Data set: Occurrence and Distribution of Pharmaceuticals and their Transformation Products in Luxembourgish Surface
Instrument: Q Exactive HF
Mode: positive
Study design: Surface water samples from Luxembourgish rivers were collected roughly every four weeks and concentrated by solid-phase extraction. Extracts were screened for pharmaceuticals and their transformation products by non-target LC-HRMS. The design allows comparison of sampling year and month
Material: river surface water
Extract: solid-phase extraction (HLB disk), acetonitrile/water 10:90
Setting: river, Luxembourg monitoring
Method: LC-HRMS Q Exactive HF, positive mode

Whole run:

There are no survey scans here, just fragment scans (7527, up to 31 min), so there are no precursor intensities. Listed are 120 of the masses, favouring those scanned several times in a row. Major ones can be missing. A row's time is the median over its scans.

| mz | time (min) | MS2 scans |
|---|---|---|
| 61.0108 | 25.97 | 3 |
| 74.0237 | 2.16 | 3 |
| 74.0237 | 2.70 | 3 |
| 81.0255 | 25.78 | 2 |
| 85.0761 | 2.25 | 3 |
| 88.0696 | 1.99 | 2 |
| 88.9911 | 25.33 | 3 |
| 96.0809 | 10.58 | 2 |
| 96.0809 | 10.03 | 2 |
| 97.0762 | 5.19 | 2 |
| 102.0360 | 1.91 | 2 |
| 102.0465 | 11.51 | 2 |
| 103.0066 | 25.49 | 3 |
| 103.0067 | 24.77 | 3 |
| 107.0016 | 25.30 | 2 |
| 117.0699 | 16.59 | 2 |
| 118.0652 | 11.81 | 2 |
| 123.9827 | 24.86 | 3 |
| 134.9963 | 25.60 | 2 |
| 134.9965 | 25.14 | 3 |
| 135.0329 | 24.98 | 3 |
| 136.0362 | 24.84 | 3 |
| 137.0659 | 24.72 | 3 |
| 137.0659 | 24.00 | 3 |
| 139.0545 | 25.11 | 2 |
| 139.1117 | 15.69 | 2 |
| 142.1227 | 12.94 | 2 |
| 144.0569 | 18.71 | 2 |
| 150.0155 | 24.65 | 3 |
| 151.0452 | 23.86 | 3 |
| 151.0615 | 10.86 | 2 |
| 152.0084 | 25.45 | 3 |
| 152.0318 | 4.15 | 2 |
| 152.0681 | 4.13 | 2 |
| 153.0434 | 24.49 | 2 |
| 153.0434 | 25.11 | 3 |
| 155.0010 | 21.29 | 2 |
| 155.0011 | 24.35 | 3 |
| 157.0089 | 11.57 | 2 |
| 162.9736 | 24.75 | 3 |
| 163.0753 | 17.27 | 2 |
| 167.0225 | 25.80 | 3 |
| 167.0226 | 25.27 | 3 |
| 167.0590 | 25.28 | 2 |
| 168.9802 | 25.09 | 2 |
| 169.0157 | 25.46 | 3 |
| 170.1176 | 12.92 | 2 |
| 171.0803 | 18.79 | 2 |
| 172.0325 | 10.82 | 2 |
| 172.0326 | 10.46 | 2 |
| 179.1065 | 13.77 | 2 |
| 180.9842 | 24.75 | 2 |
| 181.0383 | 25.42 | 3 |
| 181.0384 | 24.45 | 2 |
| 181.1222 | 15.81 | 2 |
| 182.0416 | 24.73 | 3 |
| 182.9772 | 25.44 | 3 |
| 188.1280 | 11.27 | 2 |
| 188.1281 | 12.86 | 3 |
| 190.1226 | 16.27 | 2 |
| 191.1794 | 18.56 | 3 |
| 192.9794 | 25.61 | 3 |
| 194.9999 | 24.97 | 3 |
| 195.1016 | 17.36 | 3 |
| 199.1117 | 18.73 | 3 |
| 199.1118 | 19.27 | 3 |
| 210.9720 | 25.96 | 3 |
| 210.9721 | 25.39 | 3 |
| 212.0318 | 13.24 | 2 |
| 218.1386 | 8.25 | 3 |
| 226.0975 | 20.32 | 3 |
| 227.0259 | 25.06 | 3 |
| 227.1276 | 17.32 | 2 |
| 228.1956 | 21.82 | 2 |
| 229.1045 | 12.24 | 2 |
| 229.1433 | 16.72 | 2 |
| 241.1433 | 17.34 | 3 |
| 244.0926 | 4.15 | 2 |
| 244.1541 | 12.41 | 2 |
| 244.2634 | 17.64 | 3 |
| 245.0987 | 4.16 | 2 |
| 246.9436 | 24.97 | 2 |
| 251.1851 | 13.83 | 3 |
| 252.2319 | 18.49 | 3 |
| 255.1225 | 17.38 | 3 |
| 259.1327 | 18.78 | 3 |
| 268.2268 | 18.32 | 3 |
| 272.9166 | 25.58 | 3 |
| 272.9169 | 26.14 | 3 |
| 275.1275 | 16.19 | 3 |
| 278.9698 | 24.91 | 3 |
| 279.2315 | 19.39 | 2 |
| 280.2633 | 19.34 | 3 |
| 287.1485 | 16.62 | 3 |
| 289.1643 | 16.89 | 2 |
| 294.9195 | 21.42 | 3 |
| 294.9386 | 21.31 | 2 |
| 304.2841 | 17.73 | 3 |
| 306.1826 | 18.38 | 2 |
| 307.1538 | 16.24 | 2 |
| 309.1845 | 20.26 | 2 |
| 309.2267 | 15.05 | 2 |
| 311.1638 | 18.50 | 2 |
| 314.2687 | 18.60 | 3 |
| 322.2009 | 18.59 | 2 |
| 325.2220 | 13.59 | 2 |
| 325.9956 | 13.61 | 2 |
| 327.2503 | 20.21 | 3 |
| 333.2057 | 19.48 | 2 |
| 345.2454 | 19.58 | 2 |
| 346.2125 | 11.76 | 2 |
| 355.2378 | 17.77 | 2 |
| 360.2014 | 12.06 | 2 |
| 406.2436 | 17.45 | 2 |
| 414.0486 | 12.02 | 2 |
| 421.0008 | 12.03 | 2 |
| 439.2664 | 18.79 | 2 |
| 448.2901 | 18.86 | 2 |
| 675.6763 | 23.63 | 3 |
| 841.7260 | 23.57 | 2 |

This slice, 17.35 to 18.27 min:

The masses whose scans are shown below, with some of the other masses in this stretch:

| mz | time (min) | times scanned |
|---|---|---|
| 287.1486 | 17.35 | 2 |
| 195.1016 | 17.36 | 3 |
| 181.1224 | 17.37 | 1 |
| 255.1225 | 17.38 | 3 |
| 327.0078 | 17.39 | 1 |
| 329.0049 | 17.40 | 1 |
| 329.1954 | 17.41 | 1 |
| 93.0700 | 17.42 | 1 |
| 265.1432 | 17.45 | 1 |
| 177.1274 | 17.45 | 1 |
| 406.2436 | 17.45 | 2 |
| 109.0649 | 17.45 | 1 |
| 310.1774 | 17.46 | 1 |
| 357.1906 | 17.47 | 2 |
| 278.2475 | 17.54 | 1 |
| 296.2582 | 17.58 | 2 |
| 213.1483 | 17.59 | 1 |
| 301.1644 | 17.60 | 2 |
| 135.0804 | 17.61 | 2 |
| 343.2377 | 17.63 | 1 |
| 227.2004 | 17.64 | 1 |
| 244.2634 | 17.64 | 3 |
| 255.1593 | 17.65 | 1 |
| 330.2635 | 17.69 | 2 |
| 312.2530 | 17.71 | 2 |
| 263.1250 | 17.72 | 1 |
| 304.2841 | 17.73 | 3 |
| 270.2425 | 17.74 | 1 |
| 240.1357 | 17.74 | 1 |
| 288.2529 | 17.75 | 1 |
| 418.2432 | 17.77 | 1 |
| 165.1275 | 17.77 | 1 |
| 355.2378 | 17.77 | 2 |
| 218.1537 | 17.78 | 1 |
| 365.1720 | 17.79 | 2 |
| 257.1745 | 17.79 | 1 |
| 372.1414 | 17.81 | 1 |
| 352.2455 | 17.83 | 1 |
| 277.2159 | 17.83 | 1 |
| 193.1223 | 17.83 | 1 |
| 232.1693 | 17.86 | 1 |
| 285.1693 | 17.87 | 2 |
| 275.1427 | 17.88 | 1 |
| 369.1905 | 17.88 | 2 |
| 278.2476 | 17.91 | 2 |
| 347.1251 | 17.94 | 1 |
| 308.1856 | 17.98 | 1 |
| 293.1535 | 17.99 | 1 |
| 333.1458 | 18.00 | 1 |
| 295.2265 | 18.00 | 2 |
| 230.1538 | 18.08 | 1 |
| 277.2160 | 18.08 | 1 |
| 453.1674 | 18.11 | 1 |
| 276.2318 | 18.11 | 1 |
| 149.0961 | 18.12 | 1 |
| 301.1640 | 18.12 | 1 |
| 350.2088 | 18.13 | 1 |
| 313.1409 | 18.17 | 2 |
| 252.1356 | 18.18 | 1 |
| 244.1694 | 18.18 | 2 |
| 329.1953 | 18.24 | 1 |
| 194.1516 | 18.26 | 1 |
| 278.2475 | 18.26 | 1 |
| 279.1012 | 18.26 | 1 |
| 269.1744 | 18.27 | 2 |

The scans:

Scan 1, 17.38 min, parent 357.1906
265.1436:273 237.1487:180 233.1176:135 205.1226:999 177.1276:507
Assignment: Ion C18H29O7+, likely [M+H]+ of C18H28O7; structure open. (p = 0.86).
Assigned peaks:
265.1436 = C15H21O4+
237.1487 = C14H21O3+
205.1226 = C13H17O2+
177.1276 = C12H17O+

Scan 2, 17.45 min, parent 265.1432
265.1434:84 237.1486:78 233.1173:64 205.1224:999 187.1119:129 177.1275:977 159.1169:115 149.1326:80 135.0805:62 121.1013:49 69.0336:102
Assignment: Composition C15H21O4+; not identified further. (p = 1.00). Class: Prenol lipids.
Assigned peaks:
265.1434 = C15H21O4+ precursor
237.1486 = C14H21O3+
233.1173 = C14H17O3+
205.1224 = C13H17O2+
187.1119 = C13H15O+
177.1275 = C12H17O+
159.1169 = C12H15+
149.1326 = C11H17+
135.0805 = C9H11O+
121.1013 = C9H13+
69.0336 = C4H5O+

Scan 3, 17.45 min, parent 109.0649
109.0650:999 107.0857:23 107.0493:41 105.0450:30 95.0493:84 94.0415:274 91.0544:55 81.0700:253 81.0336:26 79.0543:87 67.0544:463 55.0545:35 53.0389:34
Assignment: Composition C7H9O+; not identified further. (p = 1.00).
Assigned peaks:
109.0650 = C7H9O+ precursor
95.0493 = C6H7O+
94.0415 = C6H6O+•
91.0544 = C7H7+
81.0700 = C6H9+
81.0336 = C5H5O+
79.0543 = C6H7+
67.0544 = C5H7+
55.0545 = C4H7+
53.0389 = C4H5+

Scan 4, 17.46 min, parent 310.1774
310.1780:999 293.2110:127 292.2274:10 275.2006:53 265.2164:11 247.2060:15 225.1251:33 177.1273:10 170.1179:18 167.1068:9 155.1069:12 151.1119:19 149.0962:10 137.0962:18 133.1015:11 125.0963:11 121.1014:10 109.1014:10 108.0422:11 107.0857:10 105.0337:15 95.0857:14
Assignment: Small ions: 170.1179 C9H16NO2+, 155.1069 C9H15O2+, 151.1119 C10H15O+, 149.0962 C10H13O+, 137.0962 C9H13O+, 133.1015 C10H13+, 125.0963 C8H13O+, 121.1014 C9H13+, 109.1014 C8H13+, 107.0857 C8H11+, 95.0857 C7H11+.

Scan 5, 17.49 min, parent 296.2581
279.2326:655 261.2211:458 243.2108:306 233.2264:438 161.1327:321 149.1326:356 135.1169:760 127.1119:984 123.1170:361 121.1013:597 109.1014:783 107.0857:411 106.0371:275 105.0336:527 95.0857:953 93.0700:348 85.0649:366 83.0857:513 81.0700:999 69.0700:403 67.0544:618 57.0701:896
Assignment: Composition C18H34NO2+; not identified further. (p = 1.00).
Assigned peaks:
279.2326 = C18H31O2+
261.2211 = C18H29O+
243.2108 = C18H27+
233.2264 = C17H29+
161.1327 = C12H17+
149.1326 = C11H17+
135.1169 = C10H15+
127.1119 = C8H15O+
123.1170 = C9H15+
121.1013 = C9H13+
109.1014 = C8H13+
107.0857 = C8H11+
105.0336 = C7H5O+
95.0857 = C7H11+
93.0700 = C7H9+
85.0649 = C5H9O+
83.0857 = C6H11+
81.0700 = C6H9+
69.0700 = C5H9+
67.0544 = C5H7+
57.0701 = C4H9+

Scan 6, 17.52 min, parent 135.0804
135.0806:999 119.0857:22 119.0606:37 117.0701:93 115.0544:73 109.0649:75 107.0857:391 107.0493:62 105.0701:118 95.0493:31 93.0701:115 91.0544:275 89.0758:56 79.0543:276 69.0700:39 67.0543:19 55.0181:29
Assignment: Composition C9H11O+; not identified further. (p = 1.00).
Assigned peaks:
135.0806 = C9H11O+ precursor
117.0701 = C9H9+
109.0649 = C7H9O+
107.0857 = C8H11+
107.0493 = C7H7O+
105.0701 = C8H9+
95.0493 = C6H7O+
93.0701 = C7H9+
91.0544 = C7H7+
79.0543 = C6H7+
69.0700 = C5H9+
67.0543 = C5H7+
55.0181 = C3H3O+

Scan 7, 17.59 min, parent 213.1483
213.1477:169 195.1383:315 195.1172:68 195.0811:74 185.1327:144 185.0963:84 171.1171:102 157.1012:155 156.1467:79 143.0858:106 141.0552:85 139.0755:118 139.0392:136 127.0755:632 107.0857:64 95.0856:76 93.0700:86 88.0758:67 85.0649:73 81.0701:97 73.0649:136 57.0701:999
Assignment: Composition C12H21O3+; not identified further. (p = 1.00).
Assigned peaks:
213.1477 = C12H21O3+ precursor
195.1383 = C12H19O2+
143.0858 = C11H11+
141.0552 = C7H9O3+
139.0755 = C8H11O2+
127.0755 = C7H11O2+
107.0857 = C8H11+
95.0856 = C7H11+
93.0700 = C7H9+
85.0649 = C5H9O+
81.0701 = C6H9+
73.0649 = C4H9O+
57.0701 = C4H9+

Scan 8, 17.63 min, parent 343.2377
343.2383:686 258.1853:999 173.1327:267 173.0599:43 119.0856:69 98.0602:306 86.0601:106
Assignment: Tentative formulas, best first: C21H31N2O2+ 0.84. The first would be C21H30N2O2 as [M+H]+. If C21H31N2O2+: assigned product ions: 258.1853 C17H24NO+, 173.1327 C13H17+, 173.0599 C11H9O2+, 119.0856 C9H11+, 98.0602 C5H8NO+, 86.0601 C4H8NO+.

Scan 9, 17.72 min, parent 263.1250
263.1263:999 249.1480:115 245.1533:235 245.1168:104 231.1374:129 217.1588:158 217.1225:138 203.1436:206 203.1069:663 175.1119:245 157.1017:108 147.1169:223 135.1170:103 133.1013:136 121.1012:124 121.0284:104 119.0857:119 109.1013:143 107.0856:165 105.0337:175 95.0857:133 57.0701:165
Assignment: Ion formula probably C13H20NaO4+. This ion alone may not settle the call. (p = 0.90).
Assigned peaks:
263.1263 = C13H20NaO4+ precursor
203.1069 = C13H15O2+
175.1119 = C12H15O+
157.1017 = C12H13+
147.1169 = C11H15+
135.1170 = C10H15+
133.1013 = C10H13+
121.1012 = C9H13+
121.0284 = C7H5O2+
119.0857 = C9H11+
109.1013 = C8H13+
107.0856 = C8H11+
105.0337 = C7H5O+
95.0857 = C7H11+
57.0701 = C4H9+

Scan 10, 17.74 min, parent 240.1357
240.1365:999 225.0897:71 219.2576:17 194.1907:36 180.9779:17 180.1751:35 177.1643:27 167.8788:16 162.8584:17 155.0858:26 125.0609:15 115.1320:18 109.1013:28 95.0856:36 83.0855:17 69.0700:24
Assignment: Composition C14H19NNaO+; not identified further. This ion alone may not settle the call.

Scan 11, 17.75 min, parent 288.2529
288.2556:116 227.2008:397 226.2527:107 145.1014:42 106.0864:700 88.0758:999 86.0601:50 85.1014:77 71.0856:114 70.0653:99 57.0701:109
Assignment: Putatively Lauryl diethanolamide (C16H33NO3, [M+H]+): CCCCCCCCCCCC(=O)N(CCO)CCO Branching and double-bond position are not determined by this spectrum. Class: Lipids and lipid-like molecules > Fatty Acyls.
Assigned peaks:
288.2556 = C16H34NO3+ precursor
227.2008 = C14H27O2+
106.0864 = C4H12NO2+
88.0758 = C4H10NO+
85.1014 = C6H13+
71.0856 = C5H11+
70.0653 = C4H8N+
57.0701 = C4H9+

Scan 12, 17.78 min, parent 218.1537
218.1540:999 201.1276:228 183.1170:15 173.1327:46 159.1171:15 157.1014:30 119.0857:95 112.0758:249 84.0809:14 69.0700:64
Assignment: Ion C14H20NO+, likely [M+H]+ of C14H19NO; structure open. (p = 0.86).
Assigned peaks:
218.1540 = C14H20NO+ precursor
201.1276 = C14H17O+
183.1170 = C14H15+
173.1327 = C13H17+
159.1171 = C12H15+
157.1014 = C12H13+
119.0857 = C9H11+
112.0758 = C6H10NO+
84.0809 = C5H10N+
69.0700 = C5H9+

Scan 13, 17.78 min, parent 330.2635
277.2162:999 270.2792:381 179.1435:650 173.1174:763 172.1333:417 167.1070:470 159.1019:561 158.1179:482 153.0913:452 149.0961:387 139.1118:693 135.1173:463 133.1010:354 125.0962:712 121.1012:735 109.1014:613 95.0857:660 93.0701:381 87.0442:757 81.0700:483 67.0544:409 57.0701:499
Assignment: Ion formula probably C18H36NO4+. (p = 0.84).
Assigned peaks:
277.2162 = C18H29O2+
179.1435 = C12H19O+
173.1174 = C9H17O3+
172.1333 = C9H18NO2+
167.1070 = C10H15O2+
159.1019 = C8H15O3+
158.1179 = C8H16NO2+
153.0913 = C9H13O2+
149.0961 = C10H13O+
139.1118 = C9H15O+
135.1173 = C10H15+
133.1010 = C10H13+
125.0962 = C8H13O+
121.1012 = C9H13+
109.1014 = C8H13+
95.0857 = C7H11+
93.0701 = C7H9+
87.0442 = C4H7O2+
81.0700 = C6H9+
67.0544 = C5H7+
57.0701 = C4H9+

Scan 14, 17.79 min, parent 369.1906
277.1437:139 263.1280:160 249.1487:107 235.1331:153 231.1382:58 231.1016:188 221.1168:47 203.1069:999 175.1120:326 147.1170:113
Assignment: Ion C19H29O7+, likely [M+H]+ of C19H28O7; structure open. (p = 0.95).
Assigned peaks:
277.1437 = C16H21O4+
263.1280 = C15H19O4+
249.1487 = C15H21O3+
235.1331 = C14H19O3+
231.1382 = C15H19O2+
221.1168 = C13H17O3+
203.1069 = C13H15O2+
175.1120 = C12H15O+
147.1170 = C11H15+

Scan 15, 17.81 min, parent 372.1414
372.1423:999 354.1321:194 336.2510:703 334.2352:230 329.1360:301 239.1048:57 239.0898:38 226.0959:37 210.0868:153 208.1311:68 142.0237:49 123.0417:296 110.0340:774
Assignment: Mass differences fit H2O to 354.1321, HNCO to 329.1360.

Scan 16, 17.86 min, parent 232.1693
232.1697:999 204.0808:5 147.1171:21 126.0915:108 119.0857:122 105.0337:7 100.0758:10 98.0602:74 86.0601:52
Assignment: Ion C15H22NO+, likely [M+H]+ of C15H21NO; structure open. (p = 0.97). Class: Benzene and substituted derivatives.
Assigned peaks:
232.1697 = C15H22NO+ precursor
147.1171 = C11H15+
126.0915 = C7H12NO+
119.0857 = C9H11+
105.0337 = C7H5O+
100.0758 = C5H10NO+
98.0602 = C5H8NO+
86.0601 = C4H8NO+

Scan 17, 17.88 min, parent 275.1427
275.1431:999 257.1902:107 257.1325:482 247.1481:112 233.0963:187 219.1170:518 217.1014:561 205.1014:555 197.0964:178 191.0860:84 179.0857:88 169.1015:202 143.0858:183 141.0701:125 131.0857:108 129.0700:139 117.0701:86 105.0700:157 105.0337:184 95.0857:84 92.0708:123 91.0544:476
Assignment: Composition C20H19O+; not identified further. (p = 0.90).
Assigned peaks:
275.1431 = C20H19O+ precursor
257.1325 = C20H17+
247.1481 = C19H19+
233.0963 = C17H13O+
219.1170 = C17H15+
217.1014 = C17H13+
205.1014 = C16H13+
197.0964 = C14H13O+
191.0860 = C15H11+
179.0857 = C14H11+
169.1015 = C13H13+
143.0858 = C11H11+
141.0701 = C11H9+
131.0857 = C10H11+
129.0700 = C10H9+
117.0701 = C9H9+
105.0700 = C8H9+
105.0337 = C7H5O+
95.0857 = C7H11+
91.0544 = C7H7+
Structure candidates for C20H18O [M+H]+, most likely first:
2,6-dibenzylidenecyclohexan-1-one, O=C1C(=Cc2ccccc2)CCCC1=Cc1ccccc1: 0.38
3,4-dibenzylidenecyclohexan-1-one, O=C1CCC(=Cc2ccccc2)C(=Cc2ccccc2)C1: 0.04
something else: 0.58

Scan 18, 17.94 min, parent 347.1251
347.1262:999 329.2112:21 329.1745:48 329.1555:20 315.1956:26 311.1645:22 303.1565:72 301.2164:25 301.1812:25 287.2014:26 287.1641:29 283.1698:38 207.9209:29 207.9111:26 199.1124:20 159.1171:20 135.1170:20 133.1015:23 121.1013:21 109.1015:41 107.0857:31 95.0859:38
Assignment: Small ions: 159.1171 C12H15+, 135.1170 C10H15+, 133.1015 C10H13+, 121.1013 C9H13+, 109.1015 C8H13+, 107.0857 C8H11+, 95.0859 C7H11+.

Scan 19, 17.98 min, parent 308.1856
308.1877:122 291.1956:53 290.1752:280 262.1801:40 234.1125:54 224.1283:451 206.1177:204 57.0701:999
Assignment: Ion C17H26NO4+, likely [M+H]+ of C17H25NO4; structure open. (p = 0.93).
Assigned peaks:
308.1877 = C17H26NO4+ precursor
290.1752 = C17H24NO3+
262.1801 = C16H24NO2+
234.1125 = C13H16NO3+
224.1283 = C12H18NO3+
206.1177 = C12H16NO2+
57.0701 = C4H9+

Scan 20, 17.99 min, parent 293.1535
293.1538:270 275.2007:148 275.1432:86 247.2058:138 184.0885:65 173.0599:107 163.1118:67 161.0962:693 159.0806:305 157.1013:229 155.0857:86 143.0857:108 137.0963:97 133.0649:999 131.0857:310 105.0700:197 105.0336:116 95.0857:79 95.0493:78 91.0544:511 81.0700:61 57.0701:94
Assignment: Composition C20H21O2+; not identified further. (p = 0.98).
Assigned peaks:
293.1538 = C20H21O2+ precursor
275.1432 = C20H19O+
173.0599 = C11H9O2+
163.1118 = C11H15O+
161.0962 = C11H13O+
159.0806 = C11H11O+
157.1013 = C12H13+
155.0857 = C12H11+
143.0857 = C11H11+
137.0963 = C9H13O+
133.0649 = C9H9O+
131.0857 = C10H11+
105.0700 = C8H9+
105.0336 = C7H5O+
95.0857 = C7H11+
95.0493 = C6H7O+
91.0544 = C7H7+
81.0700 = C6H9+
57.0701 = C4H9+

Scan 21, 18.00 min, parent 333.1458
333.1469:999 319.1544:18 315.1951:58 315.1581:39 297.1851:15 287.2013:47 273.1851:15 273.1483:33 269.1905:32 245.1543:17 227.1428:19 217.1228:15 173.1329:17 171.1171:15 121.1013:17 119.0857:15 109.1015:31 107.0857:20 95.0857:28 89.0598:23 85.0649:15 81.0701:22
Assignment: Small ions: 173.1329 C13H17+, 171.1171 C13H15+, 121.1013 C9H13+, 119.0857 C9H11+, 109.1015 C8H13+, 107.0857 C8H11+, 95.0857 C7H11+, 89.0598 C4H9O2+, 85.0649 C5H9O+, 81.0701 C6H9+. Commonly read as 89.0598 (polyethylene glycol unit), though other structures fit.

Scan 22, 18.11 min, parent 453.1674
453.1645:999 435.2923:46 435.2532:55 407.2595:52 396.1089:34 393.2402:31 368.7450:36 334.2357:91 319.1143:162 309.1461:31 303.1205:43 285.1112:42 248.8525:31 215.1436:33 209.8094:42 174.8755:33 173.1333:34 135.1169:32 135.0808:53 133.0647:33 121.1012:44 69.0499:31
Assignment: Small ions: 173.1333 C13H17+, 135.1169 C10H15+, 135.0808 C9H11O+, 121.1012 C9H13+.

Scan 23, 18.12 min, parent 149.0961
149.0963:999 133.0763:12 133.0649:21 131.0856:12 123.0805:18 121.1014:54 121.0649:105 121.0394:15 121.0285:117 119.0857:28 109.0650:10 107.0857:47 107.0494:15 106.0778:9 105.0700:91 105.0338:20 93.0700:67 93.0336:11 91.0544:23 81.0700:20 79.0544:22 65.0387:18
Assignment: Composition C10H13O+; not identified further. (p = 1.00).
Assigned peaks:
149.0963 = C10H13O+ precursor
133.0649 = C9H9O+
131.0856 = C10H11+
123.0805 = C8H11O+
121.1014 = C9H13+
121.0649 = C8H9O+
119.0857 = C9H11+
109.0650 = C7H9O+
107.0857 = C8H11+
107.0494 = C7H7O+
105.0700 = C8H9+
105.0338 = C7H5O+
93.0700 = C7H9+
93.0336 = C6H5O+
91.0544 = C7H7+
81.0700 = C6H9+
79.0544 = C6H7+
65.0387 = C5H5+

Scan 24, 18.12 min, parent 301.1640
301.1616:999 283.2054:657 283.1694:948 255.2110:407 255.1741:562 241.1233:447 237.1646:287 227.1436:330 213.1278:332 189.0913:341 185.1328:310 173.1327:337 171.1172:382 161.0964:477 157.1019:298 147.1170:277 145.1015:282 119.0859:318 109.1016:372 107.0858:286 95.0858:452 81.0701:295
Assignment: Ion formula probably C15H25O6+. This ion alone may not settle the call. (p = 0.58).
Assigned peaks:
301.1616 = C15H25O6+ precursor
189.0913 = C12H13O2+
185.1328 = C14H17+
173.1327 = C13H17+
171.1172 = C13H15+
161.0964 = C11H13O+
157.1019 = C12H13+
147.1170 = C11H15+
145.1015 = C11H13+
119.0859 = C9H11+
109.1016 = C8H13+
107.0858 = C8H11+
95.0858 = C7H11+
81.0701 = C6H9+

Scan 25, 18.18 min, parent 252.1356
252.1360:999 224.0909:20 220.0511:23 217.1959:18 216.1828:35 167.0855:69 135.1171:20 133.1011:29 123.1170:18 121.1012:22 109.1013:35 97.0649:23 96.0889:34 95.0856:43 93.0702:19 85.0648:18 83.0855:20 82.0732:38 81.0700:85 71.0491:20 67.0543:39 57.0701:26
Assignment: Tentative formulas, best first: C10H23NO4P+ 0.11. Small ions: 135.1171 C10H15+, 133.1011 C10H13+, 123.1170 C9H15+, 121.1012 C9H13+, 109.1013 C8H13+, 97.0649 C6H9O+, 95.0856 C7H11+, 93.0702 C7H9+, 85.0648 C5H9O+, 83.0855 C6H11+, 81.0700 C6H9+, 71.0491 C4H7O+, 67.0543 C5H7+, 57.0701 C4H9+.

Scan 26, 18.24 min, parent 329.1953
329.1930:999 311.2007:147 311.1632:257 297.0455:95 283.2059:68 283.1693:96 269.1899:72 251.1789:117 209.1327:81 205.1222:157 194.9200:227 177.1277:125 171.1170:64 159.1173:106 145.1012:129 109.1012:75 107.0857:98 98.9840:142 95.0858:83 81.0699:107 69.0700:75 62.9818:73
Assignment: Ion formula probably C17H29O6+. This spectrum alone may not be enough to confirm it.

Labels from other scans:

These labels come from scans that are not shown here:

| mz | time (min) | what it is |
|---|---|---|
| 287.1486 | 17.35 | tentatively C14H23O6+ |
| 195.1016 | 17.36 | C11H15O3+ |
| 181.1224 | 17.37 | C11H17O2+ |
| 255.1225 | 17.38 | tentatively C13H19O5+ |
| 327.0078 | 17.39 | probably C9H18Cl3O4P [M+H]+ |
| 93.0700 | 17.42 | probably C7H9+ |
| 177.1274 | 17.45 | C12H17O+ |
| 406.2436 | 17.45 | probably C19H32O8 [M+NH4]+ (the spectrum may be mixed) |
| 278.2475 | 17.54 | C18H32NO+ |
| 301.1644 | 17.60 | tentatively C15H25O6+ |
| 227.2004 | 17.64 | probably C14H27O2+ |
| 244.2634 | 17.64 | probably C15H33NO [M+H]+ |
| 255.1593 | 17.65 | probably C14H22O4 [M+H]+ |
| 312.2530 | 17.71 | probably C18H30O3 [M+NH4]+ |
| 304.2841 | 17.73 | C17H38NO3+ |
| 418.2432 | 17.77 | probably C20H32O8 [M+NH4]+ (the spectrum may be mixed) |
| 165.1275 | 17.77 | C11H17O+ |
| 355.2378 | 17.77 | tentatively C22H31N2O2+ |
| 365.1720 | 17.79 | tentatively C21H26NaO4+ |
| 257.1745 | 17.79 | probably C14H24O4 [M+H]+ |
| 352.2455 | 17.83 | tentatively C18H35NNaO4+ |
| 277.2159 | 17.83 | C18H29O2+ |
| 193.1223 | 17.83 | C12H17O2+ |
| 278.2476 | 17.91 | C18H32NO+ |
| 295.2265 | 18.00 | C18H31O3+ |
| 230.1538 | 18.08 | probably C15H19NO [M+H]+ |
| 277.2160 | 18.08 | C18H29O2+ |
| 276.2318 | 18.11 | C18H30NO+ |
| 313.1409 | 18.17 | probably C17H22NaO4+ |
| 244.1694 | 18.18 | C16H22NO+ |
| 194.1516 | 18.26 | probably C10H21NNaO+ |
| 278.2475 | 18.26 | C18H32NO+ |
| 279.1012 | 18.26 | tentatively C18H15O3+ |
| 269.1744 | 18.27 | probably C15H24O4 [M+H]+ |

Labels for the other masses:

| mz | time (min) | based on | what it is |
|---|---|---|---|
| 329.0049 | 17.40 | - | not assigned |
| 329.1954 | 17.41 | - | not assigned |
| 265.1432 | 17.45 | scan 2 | C15H21O4+ |
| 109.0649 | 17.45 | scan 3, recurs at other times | C7H9O+ (perhaps background, or a peak's tail) |
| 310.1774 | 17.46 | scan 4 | not assigned |
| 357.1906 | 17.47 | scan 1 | probably C18H28O7 [M+H]+ |
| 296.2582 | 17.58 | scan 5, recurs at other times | C18H34NO2+ (perhaps background, or a peak's tail) |
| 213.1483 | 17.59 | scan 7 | C12H21O3+ |
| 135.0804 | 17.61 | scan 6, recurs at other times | C9H11O+ (perhaps background, or a peak's tail) |
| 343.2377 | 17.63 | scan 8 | not assigned |
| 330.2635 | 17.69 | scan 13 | tentatively C18H36NO4+ |
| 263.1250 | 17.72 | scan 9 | tentatively C13H20NaO4+ |
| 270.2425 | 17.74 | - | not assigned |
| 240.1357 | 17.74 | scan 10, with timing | probably [M+Na]+ of the molecule that gives 218.1537 (C14H19NO) |
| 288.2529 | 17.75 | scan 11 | putatively Lauryl diethanolamide or an isomer, C16H33NO3 [M+H]+, usually a lab contaminant |
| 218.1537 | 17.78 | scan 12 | probably C14H19NO [M+H]+ |
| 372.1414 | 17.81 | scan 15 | not assigned |
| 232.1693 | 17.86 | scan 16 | probably C15H21NO [M+H]+ |
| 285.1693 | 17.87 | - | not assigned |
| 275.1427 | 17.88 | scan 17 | C20H19O+ |
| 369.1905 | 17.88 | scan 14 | probably C19H28O7 [M+H]+ |
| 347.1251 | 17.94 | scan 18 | not assigned |
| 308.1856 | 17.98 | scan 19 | probably C17H25NO4 [M+H]+ |
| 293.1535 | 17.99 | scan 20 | C20H21O2+ |
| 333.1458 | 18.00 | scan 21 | not assigned |
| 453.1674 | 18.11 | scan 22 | not assigned |
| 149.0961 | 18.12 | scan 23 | C10H13O+ |
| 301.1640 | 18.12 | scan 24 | tentatively C15H25O6+ |
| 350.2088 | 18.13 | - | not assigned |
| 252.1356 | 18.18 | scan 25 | not assigned |
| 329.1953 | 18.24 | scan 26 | tentatively C17H29O6+ |

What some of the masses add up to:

- At 17.78 min, 2 masses probably come from one molecule, C14H19NO: 218.1537 [M+H]+ and 240.1357 [M+Na]+.